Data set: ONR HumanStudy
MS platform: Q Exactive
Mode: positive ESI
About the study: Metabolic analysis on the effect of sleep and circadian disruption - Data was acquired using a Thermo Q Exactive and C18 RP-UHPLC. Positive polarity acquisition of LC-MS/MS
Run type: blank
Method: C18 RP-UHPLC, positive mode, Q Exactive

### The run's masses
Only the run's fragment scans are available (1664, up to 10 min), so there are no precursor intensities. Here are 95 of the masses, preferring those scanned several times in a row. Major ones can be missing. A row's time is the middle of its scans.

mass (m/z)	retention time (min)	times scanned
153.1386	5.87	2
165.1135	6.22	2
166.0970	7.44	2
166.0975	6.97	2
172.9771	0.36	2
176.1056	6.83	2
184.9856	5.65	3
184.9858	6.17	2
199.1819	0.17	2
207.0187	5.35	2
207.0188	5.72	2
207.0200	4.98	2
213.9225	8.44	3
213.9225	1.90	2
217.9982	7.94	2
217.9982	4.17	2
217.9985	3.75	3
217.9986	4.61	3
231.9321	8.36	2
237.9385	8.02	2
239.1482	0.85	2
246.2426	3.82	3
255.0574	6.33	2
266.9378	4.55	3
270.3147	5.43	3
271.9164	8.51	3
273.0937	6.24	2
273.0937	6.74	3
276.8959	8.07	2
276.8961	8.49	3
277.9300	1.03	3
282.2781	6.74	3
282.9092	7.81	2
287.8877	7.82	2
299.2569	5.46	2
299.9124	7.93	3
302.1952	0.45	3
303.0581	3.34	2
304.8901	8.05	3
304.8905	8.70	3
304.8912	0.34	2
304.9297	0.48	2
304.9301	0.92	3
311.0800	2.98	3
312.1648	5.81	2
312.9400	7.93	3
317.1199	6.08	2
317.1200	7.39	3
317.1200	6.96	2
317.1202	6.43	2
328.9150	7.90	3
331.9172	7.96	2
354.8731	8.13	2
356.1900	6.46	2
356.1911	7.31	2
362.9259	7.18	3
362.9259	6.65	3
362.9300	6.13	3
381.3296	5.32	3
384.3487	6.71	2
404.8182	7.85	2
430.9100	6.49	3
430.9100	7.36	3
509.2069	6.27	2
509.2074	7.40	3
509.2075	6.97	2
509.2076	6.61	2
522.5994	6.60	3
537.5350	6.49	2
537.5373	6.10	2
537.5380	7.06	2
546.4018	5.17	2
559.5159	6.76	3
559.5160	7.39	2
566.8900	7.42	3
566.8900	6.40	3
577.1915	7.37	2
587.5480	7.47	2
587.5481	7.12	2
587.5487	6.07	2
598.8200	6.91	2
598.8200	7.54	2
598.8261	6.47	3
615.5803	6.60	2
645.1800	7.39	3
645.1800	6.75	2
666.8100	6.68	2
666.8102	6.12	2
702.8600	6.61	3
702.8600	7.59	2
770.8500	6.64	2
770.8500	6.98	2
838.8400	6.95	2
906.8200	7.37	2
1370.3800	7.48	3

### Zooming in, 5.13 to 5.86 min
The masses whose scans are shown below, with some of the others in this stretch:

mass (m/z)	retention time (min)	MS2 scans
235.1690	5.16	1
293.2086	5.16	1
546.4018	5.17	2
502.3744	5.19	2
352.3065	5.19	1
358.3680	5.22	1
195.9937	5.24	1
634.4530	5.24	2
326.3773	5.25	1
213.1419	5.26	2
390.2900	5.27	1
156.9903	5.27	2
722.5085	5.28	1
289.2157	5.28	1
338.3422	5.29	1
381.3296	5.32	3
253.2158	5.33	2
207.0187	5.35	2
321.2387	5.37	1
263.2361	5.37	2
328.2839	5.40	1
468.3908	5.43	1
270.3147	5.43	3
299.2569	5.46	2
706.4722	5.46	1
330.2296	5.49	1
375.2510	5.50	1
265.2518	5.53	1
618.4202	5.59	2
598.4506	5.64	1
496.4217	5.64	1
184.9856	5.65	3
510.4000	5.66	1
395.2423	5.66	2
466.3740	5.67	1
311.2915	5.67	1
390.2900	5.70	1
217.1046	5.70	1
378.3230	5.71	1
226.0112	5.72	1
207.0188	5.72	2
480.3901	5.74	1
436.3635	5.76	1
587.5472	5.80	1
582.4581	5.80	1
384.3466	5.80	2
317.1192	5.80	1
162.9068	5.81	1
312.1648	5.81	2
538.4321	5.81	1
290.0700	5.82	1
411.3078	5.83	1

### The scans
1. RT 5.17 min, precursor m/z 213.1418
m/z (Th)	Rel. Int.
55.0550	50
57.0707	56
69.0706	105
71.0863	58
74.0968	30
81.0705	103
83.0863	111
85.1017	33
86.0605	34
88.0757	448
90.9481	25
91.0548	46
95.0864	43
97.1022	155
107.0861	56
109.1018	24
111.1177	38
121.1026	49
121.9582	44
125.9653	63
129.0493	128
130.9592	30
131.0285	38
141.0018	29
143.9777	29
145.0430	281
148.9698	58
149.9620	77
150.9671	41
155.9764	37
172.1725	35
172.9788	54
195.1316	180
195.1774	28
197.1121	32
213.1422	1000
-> Mass differences fit H2O to 195.1316. Formula: undetermined. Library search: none.

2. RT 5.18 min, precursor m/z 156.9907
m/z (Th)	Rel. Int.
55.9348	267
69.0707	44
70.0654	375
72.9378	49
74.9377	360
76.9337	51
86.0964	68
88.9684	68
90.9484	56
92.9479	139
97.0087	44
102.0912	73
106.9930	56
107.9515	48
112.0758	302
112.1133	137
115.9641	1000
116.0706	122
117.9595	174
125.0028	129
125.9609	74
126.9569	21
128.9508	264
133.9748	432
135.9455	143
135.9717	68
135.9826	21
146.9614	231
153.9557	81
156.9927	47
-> Reads as inorganic or metal-containing ion. A better scan would help confirm this. Estimated probability 0.78.

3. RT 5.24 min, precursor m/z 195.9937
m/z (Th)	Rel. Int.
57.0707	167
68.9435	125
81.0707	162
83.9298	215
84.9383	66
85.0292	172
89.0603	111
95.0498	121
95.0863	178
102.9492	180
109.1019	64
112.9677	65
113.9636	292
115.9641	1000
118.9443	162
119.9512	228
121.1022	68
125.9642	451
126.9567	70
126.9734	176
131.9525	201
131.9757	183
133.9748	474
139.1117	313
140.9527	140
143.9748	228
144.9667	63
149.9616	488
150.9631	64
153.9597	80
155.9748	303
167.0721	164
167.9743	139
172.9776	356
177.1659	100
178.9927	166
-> Reads as inorganic or metal-containing ion. A better scan would help confirm this. Estimated probability 0.78.

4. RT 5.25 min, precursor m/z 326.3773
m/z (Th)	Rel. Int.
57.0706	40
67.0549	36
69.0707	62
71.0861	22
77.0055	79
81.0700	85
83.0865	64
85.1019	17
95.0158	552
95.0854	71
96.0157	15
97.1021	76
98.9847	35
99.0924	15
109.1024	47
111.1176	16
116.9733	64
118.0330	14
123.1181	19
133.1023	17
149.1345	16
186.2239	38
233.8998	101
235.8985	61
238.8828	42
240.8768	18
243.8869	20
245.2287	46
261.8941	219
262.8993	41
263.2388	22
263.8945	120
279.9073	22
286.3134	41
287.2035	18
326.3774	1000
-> Ion formula probably C22H48N+. This spectrum alone may not be enough to confirm it.

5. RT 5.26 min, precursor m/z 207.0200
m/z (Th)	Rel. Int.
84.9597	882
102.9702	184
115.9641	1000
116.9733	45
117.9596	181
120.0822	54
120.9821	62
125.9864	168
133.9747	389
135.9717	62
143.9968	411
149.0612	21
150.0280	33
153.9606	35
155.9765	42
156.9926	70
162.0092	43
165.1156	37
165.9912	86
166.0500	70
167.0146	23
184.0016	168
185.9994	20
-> Reads as inorganic or metal-containing ion. Estimated probability 0.80.

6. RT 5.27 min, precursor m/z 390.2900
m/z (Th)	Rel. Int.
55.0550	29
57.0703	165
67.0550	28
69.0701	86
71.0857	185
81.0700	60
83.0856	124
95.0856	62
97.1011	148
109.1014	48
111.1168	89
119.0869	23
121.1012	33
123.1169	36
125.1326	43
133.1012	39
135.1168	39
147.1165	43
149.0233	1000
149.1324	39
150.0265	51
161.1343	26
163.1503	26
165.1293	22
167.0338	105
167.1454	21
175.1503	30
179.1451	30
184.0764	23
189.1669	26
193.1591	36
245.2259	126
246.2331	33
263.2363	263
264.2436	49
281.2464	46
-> Formula: undetermined. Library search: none.

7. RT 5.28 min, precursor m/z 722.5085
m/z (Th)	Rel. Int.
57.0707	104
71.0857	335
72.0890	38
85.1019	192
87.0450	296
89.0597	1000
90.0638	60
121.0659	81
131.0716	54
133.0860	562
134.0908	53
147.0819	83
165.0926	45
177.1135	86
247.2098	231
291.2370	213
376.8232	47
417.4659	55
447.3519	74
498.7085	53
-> Tentatively CCCCCCCCCc1ccc(OCCOCCOCCOCCOCCOCCOCCOCCOCCOCCOCCO)cc1 or a related isomer (C37H68O12, [M+NH4]+). Estimated probability 0.52. Class: Phenol ethers.
Fragment ions: 57.0707 C4H9+; 71.0857 C5H11+; 85.1019 C6H13+; 87.0450 C4H7O2+; 89.0597 C4H9O2+; 121.0659 C8H9O+; 133.0860 C6H13O3+
Ranked candidates for C37H68O12 [M+NH4]+: CCCCCCCCCc1ccc(OCCOCCOCCOCCOCCOCCOCCOCCOCCOCCOCCO)cc1 (35%); CCCCCCC(C)(C)c1ccc(OCCOCCOCCOCCOCCOCCOCCOCCOCCOCCOCCO)cc1 (11%); CCC(C)CCC(CC)c1ccc(OCCOCCOCCOCCOCCOCCOCCOCCOCCOCCOCCO)cc1 (6%); none of these (48%)

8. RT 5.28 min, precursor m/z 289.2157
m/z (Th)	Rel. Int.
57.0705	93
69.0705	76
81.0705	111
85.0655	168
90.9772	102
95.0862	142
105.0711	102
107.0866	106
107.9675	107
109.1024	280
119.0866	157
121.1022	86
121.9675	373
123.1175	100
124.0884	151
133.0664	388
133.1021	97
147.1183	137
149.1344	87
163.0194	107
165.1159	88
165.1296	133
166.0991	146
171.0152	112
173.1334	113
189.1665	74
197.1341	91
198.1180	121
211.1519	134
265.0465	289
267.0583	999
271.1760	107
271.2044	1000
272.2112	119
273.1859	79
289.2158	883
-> Ion formula C19H29O2+; adduct and structure open.

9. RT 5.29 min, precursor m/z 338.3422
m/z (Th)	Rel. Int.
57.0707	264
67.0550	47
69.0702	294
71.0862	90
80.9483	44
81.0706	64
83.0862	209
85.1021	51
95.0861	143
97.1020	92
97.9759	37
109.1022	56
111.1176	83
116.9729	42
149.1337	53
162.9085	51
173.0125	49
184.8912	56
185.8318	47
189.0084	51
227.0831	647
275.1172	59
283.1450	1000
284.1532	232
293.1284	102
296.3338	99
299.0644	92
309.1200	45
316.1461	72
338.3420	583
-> Ion formula C22H44NO+; adduct and structure open. Much of the strong signal is not assigned to this ion.

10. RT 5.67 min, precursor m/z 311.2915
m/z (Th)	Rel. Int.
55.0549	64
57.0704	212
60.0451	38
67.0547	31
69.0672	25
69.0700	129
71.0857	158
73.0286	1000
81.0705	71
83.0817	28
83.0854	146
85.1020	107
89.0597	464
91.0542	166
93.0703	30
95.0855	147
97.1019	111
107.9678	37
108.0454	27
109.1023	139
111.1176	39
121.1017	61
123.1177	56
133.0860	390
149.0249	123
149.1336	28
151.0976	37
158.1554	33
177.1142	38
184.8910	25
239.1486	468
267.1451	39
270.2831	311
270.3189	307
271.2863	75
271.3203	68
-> Formula: undetermined. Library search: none.

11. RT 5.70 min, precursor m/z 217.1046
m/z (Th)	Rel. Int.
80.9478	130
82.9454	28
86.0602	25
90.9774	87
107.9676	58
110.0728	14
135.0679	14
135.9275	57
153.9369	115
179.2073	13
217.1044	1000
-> Reads as inorganic or metal-containing ion. Estimated probability 0.80.

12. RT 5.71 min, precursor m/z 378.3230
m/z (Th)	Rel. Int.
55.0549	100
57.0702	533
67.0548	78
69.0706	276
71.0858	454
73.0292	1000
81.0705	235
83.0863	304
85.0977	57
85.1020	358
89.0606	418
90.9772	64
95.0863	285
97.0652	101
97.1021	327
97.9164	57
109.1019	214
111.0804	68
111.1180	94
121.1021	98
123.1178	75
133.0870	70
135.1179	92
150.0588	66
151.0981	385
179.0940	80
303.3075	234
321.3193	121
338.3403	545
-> Ion formula probably C20H44NO5+. A better scan would help confirm this. Estimated probability 0.90.
Fragment ions: 55.0549 C4H7+; 57.0702 C4H9+; 67.0548 C5H7+; 69.0706 C5H9+; 71.0858 C5H11+; 73.0292 C3H5O2+; 81.0705 C6H9+; 83.0863 C6H11+; 85.1020 C6H13+; 95.0863 C7H11+; 97.0652 C6H9O+; 97.1021 C7H13+; 109.1019 C8H13+; 111.0804 C7H11O+; 121.1021 C9H13+; 123.1178 C9H15+; 135.1179 C10H15+; 151.0981 C9H13NO+•

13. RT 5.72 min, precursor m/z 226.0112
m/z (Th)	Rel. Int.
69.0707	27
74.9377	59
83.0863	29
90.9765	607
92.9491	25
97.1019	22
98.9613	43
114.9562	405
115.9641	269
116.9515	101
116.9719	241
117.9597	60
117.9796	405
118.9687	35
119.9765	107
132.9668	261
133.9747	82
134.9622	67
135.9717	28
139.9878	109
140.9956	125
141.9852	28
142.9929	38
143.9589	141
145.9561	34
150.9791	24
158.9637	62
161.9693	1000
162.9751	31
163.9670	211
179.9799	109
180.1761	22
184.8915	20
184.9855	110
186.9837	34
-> Reads as inorganic or metal-containing ion. Estimated probability 0.80.

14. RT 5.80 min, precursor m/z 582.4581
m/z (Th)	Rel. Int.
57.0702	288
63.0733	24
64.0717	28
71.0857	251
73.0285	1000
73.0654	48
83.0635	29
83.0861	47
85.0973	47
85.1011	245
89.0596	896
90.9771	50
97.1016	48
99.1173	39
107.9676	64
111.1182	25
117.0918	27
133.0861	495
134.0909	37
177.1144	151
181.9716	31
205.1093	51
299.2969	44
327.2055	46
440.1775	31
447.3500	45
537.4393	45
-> C30H64NO9+; most likely C30H60O9 as [M+NH4]+. No structure assigned. Estimated probability 0.82.
Fragment ions: 57.0702 C4H9+; 71.0857 C5H11+; 73.0285 C3H5O2+; 73.0654 C4H9O+; 83.0861 C6H11+; 85.1011 C6H13+; 89.0596 C4H9O2+; 97.1016 C7H13+; 133.0861 C6H13O3+; 177.1144 C11H15NO+•; 537.4393 C29H61O8+

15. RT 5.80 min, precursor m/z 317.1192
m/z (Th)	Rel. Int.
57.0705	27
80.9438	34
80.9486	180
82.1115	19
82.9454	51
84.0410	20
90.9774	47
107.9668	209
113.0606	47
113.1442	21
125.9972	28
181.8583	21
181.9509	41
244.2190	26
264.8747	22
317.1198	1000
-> Ion formula probably C12H22NaO8+. Another ion of the same compound would help confirm this.

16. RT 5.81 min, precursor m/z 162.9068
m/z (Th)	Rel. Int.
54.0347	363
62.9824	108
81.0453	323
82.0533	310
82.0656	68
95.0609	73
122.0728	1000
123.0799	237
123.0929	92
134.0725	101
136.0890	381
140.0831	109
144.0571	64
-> Formula: undetermined. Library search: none.

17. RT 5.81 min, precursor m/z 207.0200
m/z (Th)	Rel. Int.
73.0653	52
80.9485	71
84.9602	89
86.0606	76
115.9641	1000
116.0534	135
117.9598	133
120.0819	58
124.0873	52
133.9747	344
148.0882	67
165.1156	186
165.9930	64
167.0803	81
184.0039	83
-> Reads as inorganic or metal-containing ion. A better scan would help confirm this. Estimated probability 0.78.

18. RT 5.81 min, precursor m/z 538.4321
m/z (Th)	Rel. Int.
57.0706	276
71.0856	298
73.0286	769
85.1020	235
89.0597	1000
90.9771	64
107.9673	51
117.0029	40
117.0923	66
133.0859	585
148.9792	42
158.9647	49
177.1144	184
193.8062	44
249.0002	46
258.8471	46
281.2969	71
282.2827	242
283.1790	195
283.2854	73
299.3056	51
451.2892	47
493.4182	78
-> C28H60NO8+; most likely C28H56O8 as [M+NH4]+. No structure assigned. Estimated probability 0.81.
Fragment ions: 57.0706 C4H9+; 71.0856 C5H11+; 73.0286 C3H5O2+; 85.1020 C6H13+; 283.1790 C15H25NO4+•
Ranked candidates for C28H56O8 [M+NH4]+: CCCCCCCCCCCCCCCC(=O)OCCOCCOCCOCCOCCOCCO (15%); none of these (85%)

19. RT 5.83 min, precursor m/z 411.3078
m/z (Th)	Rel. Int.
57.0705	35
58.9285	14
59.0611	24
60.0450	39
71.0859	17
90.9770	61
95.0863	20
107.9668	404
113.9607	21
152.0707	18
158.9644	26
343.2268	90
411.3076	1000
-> Ion formula probably C24H43O5+. A better scan would help confirm this.

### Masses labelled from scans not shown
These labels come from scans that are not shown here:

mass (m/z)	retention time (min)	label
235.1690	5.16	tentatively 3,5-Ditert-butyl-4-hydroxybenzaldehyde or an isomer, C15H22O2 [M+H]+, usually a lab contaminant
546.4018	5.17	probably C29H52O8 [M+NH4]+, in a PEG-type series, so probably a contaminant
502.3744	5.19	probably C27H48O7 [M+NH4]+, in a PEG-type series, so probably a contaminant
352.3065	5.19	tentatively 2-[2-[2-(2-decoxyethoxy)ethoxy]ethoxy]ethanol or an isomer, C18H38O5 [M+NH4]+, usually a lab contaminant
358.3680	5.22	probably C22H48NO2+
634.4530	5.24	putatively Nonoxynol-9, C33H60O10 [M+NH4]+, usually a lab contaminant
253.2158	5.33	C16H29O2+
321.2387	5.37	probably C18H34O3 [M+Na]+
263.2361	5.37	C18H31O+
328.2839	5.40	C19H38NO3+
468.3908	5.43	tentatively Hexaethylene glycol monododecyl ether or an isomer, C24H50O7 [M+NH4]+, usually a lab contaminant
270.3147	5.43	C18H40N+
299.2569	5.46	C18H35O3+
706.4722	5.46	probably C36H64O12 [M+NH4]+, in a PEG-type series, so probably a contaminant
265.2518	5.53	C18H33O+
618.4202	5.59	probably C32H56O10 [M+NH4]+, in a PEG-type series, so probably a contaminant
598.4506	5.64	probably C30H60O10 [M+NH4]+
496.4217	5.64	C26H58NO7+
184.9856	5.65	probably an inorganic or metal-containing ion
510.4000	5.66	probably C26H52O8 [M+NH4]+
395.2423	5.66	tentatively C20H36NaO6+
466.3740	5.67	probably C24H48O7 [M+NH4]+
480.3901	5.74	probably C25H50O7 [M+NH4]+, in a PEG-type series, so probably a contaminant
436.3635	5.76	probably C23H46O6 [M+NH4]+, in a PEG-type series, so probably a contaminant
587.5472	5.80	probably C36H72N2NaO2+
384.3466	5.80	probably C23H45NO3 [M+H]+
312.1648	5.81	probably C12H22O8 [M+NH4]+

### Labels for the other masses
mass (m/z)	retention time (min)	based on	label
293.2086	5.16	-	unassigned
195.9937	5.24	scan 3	probably an inorganic or metal-containing ion
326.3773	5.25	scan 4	tentatively C22H48N+
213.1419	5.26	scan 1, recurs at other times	unassigned (perhaps background, or a peak's tail)
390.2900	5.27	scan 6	unassigned
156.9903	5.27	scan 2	probably an inorganic or metal-containing ion
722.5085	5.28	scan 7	tentatively CCCCCCCCCc1ccc(OCCOCCOCCOCCOCCOCCOCCOCCOCCOCCOCCO)cc1 or an isomer, C37H68O12 [M+NH4]+, usually a lab contaminant
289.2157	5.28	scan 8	probably C19H29O2+
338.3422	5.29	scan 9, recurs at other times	probably C22H44NO+ (the spectrum may be mixed) (perhaps background, or a peak's tail)
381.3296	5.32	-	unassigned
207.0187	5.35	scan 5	probably an inorganic or metal-containing ion
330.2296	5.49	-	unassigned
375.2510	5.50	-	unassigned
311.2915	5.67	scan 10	unassigned
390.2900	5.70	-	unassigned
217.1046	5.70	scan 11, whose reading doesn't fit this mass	unassigned
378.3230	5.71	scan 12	tentatively C20H44NO5+
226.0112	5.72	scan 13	probably an inorganic or metal-containing ion
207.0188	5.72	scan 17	probably an inorganic or metal-containing ion
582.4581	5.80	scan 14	probably C30H60O9 [M+NH4]+
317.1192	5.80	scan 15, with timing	probably [M+Na]+ of the molecule that gives 312.1648 (C12H22O8)
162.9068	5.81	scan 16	unassigned
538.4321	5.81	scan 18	probably C28H56O8 [M+NH4]+
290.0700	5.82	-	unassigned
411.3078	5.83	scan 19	tentatively C24H43O5+

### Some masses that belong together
- At 5.81 min, 2 masses probably come from one molecule, C12H22O8: 312.1648 [M+NH4]+ and 317.1192 [M+Na]+.